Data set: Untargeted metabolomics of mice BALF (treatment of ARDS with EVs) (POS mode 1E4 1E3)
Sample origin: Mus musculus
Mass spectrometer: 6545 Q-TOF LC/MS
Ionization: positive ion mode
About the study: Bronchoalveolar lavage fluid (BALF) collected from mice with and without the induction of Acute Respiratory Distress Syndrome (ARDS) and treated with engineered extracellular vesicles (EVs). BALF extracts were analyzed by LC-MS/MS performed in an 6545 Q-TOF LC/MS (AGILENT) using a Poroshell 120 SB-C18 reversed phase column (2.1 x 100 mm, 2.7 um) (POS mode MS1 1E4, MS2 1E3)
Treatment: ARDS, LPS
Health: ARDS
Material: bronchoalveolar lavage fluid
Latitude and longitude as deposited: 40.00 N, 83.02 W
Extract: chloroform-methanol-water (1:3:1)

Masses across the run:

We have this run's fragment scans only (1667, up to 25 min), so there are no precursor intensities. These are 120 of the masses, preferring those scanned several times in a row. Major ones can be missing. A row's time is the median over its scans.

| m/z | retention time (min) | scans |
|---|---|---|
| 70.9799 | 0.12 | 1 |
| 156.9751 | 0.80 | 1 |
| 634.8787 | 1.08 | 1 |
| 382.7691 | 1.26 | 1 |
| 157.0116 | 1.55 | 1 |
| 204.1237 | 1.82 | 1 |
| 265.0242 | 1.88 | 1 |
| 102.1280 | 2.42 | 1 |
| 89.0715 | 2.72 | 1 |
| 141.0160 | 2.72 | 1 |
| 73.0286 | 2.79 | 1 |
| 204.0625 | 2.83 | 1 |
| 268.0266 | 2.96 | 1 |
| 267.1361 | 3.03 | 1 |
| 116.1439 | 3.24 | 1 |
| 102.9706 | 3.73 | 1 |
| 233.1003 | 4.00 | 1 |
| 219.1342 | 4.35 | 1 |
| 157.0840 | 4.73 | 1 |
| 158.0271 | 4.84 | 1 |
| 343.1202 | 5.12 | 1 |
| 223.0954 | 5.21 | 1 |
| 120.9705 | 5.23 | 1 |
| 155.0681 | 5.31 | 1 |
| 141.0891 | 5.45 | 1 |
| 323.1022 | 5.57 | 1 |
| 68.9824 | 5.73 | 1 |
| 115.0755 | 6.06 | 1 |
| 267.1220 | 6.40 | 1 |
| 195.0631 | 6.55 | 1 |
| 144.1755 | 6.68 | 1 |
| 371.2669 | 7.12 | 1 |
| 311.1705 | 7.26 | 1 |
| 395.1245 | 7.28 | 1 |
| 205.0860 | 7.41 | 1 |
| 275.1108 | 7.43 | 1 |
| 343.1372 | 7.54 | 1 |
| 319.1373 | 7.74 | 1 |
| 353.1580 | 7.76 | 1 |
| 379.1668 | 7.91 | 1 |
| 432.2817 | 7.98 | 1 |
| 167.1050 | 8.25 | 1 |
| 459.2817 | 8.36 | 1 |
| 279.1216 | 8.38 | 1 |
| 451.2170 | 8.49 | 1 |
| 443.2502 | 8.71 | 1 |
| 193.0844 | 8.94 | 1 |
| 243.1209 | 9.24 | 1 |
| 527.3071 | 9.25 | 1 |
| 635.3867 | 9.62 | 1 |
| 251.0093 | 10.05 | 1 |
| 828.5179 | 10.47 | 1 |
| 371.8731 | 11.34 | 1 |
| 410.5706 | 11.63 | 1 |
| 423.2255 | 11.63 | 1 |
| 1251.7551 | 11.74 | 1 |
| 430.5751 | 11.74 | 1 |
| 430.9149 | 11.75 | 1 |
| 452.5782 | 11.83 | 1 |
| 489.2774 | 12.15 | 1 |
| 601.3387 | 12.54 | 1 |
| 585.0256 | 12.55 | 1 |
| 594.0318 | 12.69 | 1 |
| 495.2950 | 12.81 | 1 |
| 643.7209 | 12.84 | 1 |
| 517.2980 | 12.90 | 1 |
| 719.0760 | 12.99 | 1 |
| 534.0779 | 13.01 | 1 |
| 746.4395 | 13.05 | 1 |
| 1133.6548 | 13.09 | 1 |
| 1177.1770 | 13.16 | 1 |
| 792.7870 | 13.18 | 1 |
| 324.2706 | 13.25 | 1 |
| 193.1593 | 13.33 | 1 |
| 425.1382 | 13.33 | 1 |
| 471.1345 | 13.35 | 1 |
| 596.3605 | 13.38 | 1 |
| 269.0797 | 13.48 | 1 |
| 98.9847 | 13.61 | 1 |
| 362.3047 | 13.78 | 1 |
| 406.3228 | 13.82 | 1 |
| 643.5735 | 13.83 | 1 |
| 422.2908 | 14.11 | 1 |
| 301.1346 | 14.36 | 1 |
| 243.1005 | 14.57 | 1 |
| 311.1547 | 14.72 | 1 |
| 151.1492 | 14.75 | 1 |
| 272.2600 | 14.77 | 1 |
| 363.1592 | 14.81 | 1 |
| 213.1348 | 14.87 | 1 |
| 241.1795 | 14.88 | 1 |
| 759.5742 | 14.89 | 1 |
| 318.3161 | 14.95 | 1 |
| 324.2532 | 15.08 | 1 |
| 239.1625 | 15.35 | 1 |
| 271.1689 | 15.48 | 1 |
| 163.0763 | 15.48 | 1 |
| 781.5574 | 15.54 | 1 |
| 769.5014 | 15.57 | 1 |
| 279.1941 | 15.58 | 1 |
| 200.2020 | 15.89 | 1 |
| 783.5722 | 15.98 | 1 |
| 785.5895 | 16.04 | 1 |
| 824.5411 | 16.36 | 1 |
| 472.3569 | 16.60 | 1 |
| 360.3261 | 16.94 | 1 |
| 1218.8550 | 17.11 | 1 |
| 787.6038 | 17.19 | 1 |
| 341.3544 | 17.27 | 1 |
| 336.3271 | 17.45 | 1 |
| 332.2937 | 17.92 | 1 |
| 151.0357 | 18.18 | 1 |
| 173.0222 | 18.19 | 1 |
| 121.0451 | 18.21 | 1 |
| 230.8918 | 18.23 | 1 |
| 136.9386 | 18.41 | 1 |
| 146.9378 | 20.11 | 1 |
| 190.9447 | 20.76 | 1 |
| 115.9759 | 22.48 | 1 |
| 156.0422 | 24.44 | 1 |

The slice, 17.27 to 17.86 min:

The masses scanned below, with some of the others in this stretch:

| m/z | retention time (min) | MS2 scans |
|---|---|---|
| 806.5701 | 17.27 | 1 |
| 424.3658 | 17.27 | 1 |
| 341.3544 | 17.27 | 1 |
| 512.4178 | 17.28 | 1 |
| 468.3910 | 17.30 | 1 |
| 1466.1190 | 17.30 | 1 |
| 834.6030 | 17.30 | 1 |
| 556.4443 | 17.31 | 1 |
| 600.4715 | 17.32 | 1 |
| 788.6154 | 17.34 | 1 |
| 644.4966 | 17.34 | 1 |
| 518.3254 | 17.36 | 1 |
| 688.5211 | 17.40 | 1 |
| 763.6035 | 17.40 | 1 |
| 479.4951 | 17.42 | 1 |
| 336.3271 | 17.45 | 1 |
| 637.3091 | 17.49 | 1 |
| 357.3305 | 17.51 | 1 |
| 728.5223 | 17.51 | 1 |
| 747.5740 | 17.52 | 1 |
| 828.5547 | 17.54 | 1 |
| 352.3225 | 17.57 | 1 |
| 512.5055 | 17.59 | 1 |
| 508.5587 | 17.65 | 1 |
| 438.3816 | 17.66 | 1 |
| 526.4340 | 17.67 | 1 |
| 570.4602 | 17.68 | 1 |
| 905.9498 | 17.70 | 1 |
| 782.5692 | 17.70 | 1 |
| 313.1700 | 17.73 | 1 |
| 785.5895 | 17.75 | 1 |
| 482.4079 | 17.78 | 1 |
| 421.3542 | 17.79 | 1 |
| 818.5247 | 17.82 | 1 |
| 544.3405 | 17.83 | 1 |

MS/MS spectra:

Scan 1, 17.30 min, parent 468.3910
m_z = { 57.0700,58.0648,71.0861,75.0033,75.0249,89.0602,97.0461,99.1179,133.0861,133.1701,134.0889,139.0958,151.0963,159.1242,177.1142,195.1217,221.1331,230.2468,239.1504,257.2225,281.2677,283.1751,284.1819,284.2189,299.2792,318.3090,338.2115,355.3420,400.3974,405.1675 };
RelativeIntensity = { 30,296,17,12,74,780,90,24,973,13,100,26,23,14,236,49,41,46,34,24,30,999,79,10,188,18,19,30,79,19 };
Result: Ion formula C24H54NO7+; adduct and structure open. (p = 0.95).
Annotated peaks:
m/z 283.1751 C12H27O7+

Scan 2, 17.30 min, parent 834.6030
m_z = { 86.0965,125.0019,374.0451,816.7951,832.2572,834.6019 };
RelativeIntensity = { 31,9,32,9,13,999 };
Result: Ion formula probably C48H85NO8P+.

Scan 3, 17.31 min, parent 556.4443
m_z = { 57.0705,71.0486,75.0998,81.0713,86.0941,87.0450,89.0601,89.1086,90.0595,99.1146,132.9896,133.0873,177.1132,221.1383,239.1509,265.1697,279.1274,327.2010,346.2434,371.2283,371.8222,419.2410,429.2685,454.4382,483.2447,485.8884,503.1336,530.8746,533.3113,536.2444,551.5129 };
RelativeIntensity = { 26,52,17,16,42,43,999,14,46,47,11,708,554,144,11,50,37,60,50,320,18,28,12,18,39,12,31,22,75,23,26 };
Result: [M+NH4]+ of C28H58O9; probably Octaethylene glycol monododecyl ether, CCCCCCCCCCCCOCCOCCOCCOCCOCCOCCOCCOCCO or a near isomer. (p = 0.73). Likely class: Organooxygen compounds.
Annotated peaks:
m/z 71.0486 C4H7O+
m/z 87.0450 C4H7O2+
m/z 89.0601 C4H9O2+
m/z 177.1132 C8H17O4+
m/z 221.1383 C10H21O5+
m/z 327.2010 C14H31O8+
m/z 371.2283 C16H35O9+

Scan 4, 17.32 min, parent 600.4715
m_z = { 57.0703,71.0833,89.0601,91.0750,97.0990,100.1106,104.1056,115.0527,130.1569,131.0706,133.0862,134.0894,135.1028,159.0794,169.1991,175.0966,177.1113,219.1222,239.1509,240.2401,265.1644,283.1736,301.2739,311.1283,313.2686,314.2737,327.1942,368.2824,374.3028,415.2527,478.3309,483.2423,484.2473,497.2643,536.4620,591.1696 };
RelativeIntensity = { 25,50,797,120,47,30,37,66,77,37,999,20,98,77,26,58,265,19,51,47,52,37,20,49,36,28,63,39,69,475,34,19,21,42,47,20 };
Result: [M+NH4]+ of C30H62O10; a weak lead is Polidocanol, CCCCCCCCCCCCOCCOCCOCCOCCOCCOCCOCCOCCOCCO or something close to it. (p = 0.69).
Annotated peaks:
m/z 89.0601 C4H9O2+
m/z 91.0750 C4H11O2+
m/z 133.0862 C6H13O3+
m/z 135.1028 C6H15O3+
m/z 175.0966 C8H15O4+
m/z 239.1509 C10H23O6+
m/z 265.1644 C12H25O6+
m/z 415.2527 C18H39O10+

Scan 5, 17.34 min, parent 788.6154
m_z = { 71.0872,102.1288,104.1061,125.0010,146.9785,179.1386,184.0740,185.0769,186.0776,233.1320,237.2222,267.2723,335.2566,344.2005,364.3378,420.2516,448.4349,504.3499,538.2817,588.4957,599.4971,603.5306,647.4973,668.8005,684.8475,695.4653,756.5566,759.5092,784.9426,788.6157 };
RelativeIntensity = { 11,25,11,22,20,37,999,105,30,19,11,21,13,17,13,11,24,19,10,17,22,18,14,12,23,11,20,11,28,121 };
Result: [M+H]+ of PC 36:1, C44H86NO8P (rule-based lipid annotation).
Annotated peaks:
m/z 184.0740 C5H15NO4P+
m/z 788.6157 C44H87NO8P+ (precursor)

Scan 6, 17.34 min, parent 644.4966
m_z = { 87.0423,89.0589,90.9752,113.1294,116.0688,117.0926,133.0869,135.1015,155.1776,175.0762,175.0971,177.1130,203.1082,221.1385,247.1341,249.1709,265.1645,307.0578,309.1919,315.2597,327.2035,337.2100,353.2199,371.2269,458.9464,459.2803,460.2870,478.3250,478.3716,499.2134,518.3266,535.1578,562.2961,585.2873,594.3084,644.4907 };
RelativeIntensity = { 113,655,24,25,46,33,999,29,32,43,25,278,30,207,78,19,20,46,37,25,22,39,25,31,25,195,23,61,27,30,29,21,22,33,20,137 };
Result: Likely formula C32H66O11 ([M+NH4]+, ion C32H70NO11+). (p = 0.87). Likely class: Organooxygen compounds.
Annotated peaks:
m/z 133.0869 C6H13O3+
m/z 175.0762 C11H11O2+
m/z 177.1130 C8H17O4+
m/z 221.1385 C10H21O5+
m/z 247.1341 C15H19O3+
m/z 459.2803 C20H43O11+
m/z 644.4907 C32H70NO11+ (precursor)
Candidates for C32H66O11 [M+NH4]+, with the chance of each:
CCCCCCCCCCCCOCCOCCOCCOCCOCCOCCOCCOCCOCCOCCO, p=37%
CC(C)CC(C)CC(CC(C)C)OCCOCCOCCOCCOCCOCCOCCOCCOCCOCCO, p=6%
CCCCCCCCCCC(C)OCCOCCOCCOCCOCCOCCOCCOCCOCCOCCO (in silico), p=4%
something else, p=53%

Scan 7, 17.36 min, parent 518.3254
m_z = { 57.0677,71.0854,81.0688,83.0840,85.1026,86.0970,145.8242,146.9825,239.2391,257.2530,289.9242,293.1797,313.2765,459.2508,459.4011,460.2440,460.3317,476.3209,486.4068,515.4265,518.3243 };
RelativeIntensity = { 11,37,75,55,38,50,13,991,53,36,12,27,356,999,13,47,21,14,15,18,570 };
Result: Tentatively the lipid LPC 16:0 (C24H50NO7P, [M+Na]+). (p = 0.70).
Annotated peaks:
m/z 86.0970 C5H12N+
m/z 146.9825 C2H5NaO4P+
m/z 459.2508 C21H41NaO7P+
m/z 460.2440 C20H40NNaO7P+
m/z 518.3243 C24H50NNaO7P+ (precursor)

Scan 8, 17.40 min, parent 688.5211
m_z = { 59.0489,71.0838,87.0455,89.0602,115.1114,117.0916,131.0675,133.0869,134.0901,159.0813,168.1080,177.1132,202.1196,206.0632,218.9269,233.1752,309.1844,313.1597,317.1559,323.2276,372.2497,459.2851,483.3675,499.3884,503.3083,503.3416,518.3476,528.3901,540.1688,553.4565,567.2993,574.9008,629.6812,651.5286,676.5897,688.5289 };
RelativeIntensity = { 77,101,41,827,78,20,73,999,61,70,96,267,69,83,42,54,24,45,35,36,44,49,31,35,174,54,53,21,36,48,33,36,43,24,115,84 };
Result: Likely formula C34H70O12 ([M+NH4]+, ion C34H74NO12+). (p = 0.83). Likely class: Organooxygen compounds.
Annotated peaks:
m/z 59.0489 C3H7O+
m/z 89.0602 C4H9O2+
m/z 115.1114 C7H15O+
m/z 133.0869 C6H13O3+
m/z 159.0813 C11H11O+
m/z 177.1132 C8H17O4+
m/z 233.1752 C12H25O4+
m/z 503.3083 C22H47O12+
m/z 688.5289 C34H74NO12+ (precursor)
Candidates for C34H70O12 [M+NH4]+, with the chance of each:
CCCCCCCCCCCCOCCOCCOCCOCCOCCOCCOCCOCCOCCOCCOCCO, p=36%
CCCCCCCCCCC(C)OCCOCCOCCOCCOCCOCCOCCOCCOCCOCCOCCO (in silico), p=4%
something else, p=60%

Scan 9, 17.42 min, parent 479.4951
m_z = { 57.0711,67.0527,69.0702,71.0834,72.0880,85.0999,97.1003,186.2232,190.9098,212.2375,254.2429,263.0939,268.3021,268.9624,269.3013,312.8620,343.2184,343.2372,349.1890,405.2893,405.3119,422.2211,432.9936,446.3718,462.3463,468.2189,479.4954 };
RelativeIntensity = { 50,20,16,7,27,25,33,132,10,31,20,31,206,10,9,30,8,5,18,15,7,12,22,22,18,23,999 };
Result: Ion formula C31H63N2O+; adduct and structure open. A better scan would help confirm this.

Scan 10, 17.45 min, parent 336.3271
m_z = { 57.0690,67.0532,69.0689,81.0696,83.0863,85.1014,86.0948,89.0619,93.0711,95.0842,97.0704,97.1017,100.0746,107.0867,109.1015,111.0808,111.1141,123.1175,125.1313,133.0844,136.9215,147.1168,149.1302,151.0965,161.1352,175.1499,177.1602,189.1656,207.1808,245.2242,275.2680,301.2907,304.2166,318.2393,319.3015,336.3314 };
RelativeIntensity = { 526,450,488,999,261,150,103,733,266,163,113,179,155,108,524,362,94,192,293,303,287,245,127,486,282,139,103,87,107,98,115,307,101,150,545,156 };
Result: Ion formula C22H42NO+; adduct and structure open.

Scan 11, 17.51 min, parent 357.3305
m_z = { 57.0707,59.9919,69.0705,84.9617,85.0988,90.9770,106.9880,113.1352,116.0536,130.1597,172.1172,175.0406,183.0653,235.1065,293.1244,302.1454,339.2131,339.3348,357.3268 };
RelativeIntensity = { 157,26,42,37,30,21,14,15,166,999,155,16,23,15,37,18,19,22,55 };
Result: No formula scored well. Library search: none.

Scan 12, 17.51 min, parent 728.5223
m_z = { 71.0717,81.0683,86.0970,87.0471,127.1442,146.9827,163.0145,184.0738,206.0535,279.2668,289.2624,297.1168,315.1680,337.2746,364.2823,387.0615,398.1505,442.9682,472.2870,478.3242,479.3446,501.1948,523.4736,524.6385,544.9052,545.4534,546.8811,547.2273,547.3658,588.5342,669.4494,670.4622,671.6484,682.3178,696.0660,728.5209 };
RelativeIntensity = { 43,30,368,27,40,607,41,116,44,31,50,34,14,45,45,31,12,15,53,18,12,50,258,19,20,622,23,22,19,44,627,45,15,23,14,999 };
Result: Likely formula C38H76NO8P ([M+Na]+, ion C38H76NNaO8P+). (p = 0.72).
Annotated peaks:
m/z 86.0970 C5H12N+
m/z 146.9827 C2H5NaO4P+
m/z 163.0145 C3H9NaO4P+
m/z 279.2668 C17H36NaO+
m/z 337.2746 C21H37O3+
m/z 364.2823 C20H39NNaO3+
m/z 545.4534 C33H62NaO4+
m/z 588.5342 C36H71NNaO3+
m/z 669.4494 C35H67NaO8P+
m/z 728.5209 C38H76NNaO8P+ (precursor)

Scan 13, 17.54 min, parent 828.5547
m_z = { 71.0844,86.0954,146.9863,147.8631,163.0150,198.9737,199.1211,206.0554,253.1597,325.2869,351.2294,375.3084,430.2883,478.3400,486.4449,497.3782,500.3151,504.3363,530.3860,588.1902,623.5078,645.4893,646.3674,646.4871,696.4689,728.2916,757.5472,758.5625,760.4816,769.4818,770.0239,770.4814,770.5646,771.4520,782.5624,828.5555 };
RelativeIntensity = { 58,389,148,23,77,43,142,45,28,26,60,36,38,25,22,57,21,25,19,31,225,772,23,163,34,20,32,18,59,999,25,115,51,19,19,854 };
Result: Likely formula C46H80NO8P ([M+Na]+, ion C46H80NNaO8P+). (p = 0.84).
Annotated peaks:
m/z 206.0554 C5H14NNaO4P+
m/z 769.4818 C43H71NaO8P+
m/z 828.5555 C46H80NNaO8P+ (precursor)

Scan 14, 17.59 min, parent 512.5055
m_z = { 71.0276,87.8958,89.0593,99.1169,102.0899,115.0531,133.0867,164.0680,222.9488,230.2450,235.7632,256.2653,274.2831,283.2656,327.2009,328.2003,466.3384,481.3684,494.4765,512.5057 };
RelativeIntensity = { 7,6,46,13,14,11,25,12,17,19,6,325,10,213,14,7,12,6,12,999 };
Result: Ion formula probably C32H66NO3+. A better scan would help confirm this. (p = 0.85).
Annotated peaks:
m/z 99.1169 C7H15+
m/z 256.2653 C16H34NO+
m/z 512.5057 C32H66NO3+ (precursor)

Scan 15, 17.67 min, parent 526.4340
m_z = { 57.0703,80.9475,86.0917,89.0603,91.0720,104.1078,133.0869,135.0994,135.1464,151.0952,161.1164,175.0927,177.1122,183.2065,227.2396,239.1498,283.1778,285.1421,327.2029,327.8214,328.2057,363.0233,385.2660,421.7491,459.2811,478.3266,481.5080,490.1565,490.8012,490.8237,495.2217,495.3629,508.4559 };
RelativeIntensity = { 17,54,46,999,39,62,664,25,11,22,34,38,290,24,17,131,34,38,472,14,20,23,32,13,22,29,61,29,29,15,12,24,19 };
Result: Likely formula C27H56O8 ([M+NH4]+, ion C27H60NO8+). (p = 0.96). Likely class: Organooxygen compounds.
Annotated peaks:
m/z 239.1498 C10H23O6+
m/z 327.2029 C14H31O8+
Candidates for C27H56O8 [M+NH4]+, with the chance of each:
CCCCCCCCCCCCCOCCOCCOCCOCCOCCOCCOCCO, p=19%
CCCCCCCCCCCC(C)OCCOCCOCCOCCOCCOCCOCCO (in silico), p=10%
something else, p=71%

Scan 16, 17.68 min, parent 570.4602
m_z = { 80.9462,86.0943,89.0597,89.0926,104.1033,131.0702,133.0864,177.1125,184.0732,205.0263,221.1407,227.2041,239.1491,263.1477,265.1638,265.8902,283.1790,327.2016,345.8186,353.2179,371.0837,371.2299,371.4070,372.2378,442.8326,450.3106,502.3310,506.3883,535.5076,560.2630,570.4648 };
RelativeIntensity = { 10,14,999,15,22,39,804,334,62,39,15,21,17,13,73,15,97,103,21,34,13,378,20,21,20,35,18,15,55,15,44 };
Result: Likely formula C29H60O9 ([M+NH4]+, ion C29H64NO9+). (p = 0.94). Likely class: Organooxygen compounds.
Annotated peaks:
m/z 89.0597 C4H9O2+
m/z 133.0864 C6H13O3+
m/z 177.1125 C8H17O4+
m/z 265.1638 C12H25O6+
m/z 327.2016 C14H31O8+
m/z 371.2299 C16H35O9+
m/z 570.4648 C29H64NO9+ (precursor)
Candidates for C29H60O9 [M+NH4]+, with the chance of each:
CCCCCCCCCCCC(C)OCCOCCOCCOCCOCCOCCOCCOCCO, p=26%
CCCCCCCCCCCCCOCCOCCOCCOCCOCCOCCOCCOCCO, p=14%
CCCCCCCCCCC(CC)OCCOCCOCCOCCOCCOCCOCCOCCO (in silico), p=4%
CCCCCCC(CCCCCC)OCCOCCOCCOCCOCCOCCOCCOCCO (in silico), p=3%
something else, p=53%

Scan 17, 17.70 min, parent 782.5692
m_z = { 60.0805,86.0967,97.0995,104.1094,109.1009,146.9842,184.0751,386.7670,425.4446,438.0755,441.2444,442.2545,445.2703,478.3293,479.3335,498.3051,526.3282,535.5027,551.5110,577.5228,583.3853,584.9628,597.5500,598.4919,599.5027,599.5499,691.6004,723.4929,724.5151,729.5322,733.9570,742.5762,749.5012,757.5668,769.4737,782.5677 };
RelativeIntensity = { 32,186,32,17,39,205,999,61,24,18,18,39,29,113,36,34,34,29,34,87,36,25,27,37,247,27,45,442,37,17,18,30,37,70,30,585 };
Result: Ion formula probably C42H82NNaO8P+. (p = 0.89).
Annotated peaks:
m/z 86.0967 C5H12N+
m/z 146.9842 C4H4O4P+
m/z 184.0751 C12H10NO+
m/z 723.4929 C39H73NaO8P+
m/z 782.5677 C42H82NNaO8P+ (precursor)

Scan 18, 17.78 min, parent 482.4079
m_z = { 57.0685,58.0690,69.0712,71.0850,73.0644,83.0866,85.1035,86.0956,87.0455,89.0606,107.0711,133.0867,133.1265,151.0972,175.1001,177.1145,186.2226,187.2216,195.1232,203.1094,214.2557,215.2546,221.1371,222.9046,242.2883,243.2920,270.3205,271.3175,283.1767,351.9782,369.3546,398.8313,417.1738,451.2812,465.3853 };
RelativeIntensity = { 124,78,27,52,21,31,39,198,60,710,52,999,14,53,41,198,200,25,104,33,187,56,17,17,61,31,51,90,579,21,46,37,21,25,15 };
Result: Likely formula C25H52O7 ([M+NH4]+, ion C25H56NO7+). (p = 0.93).
Annotated peaks:
m/z 71.0850 C5H11+
m/z 107.0711 C4H11O3+
m/z 151.0972 C6H15O4+
m/z 186.2226 C12H28N+
m/z 195.1232 C8H19O5+
m/z 283.1767 C12H27O7+
Candidates for C25H52O7 [M+NH4]+, with the chance of each:
CCCCCCCCCCCCCOCCOCCOCCOCCOCCOCCO, p=50%
something else, p=50%

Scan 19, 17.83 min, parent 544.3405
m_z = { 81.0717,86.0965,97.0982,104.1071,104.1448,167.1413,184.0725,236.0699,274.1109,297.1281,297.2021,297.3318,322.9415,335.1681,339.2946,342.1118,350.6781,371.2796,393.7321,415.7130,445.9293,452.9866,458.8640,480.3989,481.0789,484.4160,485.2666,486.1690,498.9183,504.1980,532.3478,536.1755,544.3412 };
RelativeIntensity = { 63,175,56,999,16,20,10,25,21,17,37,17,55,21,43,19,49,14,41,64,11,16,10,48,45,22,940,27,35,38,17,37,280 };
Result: Lipid LPC 18:1 (C26H52NO7P, [M+Na]+); chains and positions are not fixed. This ion alone may not settle the call. (p = 0.91).
Annotated peaks:
m/z 86.0965 C5H12N+
m/z 104.1071 C5H14NO+
m/z 485.2666 C23H43NaO7P+
m/z 544.3412 C26H52NNaO7P+ (precursor)

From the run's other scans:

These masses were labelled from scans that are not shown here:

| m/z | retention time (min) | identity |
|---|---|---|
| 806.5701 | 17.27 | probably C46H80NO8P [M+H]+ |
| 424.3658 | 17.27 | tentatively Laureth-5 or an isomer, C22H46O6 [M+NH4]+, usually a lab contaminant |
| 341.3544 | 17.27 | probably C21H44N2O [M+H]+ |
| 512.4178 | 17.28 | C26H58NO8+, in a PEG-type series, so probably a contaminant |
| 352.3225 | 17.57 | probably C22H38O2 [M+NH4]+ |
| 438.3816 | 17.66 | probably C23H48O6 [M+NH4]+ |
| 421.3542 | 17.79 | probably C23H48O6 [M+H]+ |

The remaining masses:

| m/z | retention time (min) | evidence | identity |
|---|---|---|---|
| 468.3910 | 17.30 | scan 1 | C24H54NO7+, in a PEG-type series, so probably a contaminant |
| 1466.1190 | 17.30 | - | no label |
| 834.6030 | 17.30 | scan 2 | tentatively C48H85NO8P+ |
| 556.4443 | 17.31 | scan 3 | likely Octaethylene glycol monododecyl ether or an isomer, C28H58O9 [M+NH4]+, usually a lab contaminant |
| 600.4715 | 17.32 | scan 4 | tentatively Polidocanol or an isomer, C30H62O10 [M+NH4]+, usually a lab contaminant |
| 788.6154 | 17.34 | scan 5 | PC 36:1, C44H86NO8P [M+H]+ |
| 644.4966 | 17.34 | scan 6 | probably C32H66O11 [M+NH4]+, in a PEG-type series, so probably a contaminant |
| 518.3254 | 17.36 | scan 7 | tentatively LPC 16:0, C24H50NO7P [M+Na]+ |
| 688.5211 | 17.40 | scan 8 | probably C34H70O12 [M+NH4]+, in a PEG-type series, so probably a contaminant |
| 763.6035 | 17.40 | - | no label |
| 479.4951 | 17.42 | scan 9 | probably C31H63N2O+ |
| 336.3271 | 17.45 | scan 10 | probably C22H42NO+ |
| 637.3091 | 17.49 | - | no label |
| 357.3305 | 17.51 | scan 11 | no label |
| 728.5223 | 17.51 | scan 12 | probably C38H76NO8P [M+Na]+ |
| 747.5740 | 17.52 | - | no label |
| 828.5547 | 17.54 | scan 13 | probably C46H80NO8P [M+Na]+ |
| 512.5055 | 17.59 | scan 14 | tentatively C32H66NO3+ |
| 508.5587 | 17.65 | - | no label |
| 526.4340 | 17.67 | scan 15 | probably C27H56O8 [M+NH4]+ |
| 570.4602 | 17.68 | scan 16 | probably C29H60O9 [M+NH4]+ |
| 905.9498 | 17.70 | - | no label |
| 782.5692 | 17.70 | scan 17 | tentatively C42H82NNaO8P+ |
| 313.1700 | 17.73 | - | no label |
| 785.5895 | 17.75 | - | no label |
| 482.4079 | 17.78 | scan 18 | probably C25H52O7 [M+NH4]+ |
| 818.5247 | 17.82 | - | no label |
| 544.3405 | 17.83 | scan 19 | likely LPC 18:1, C26H52NO7P [M+Na]+ |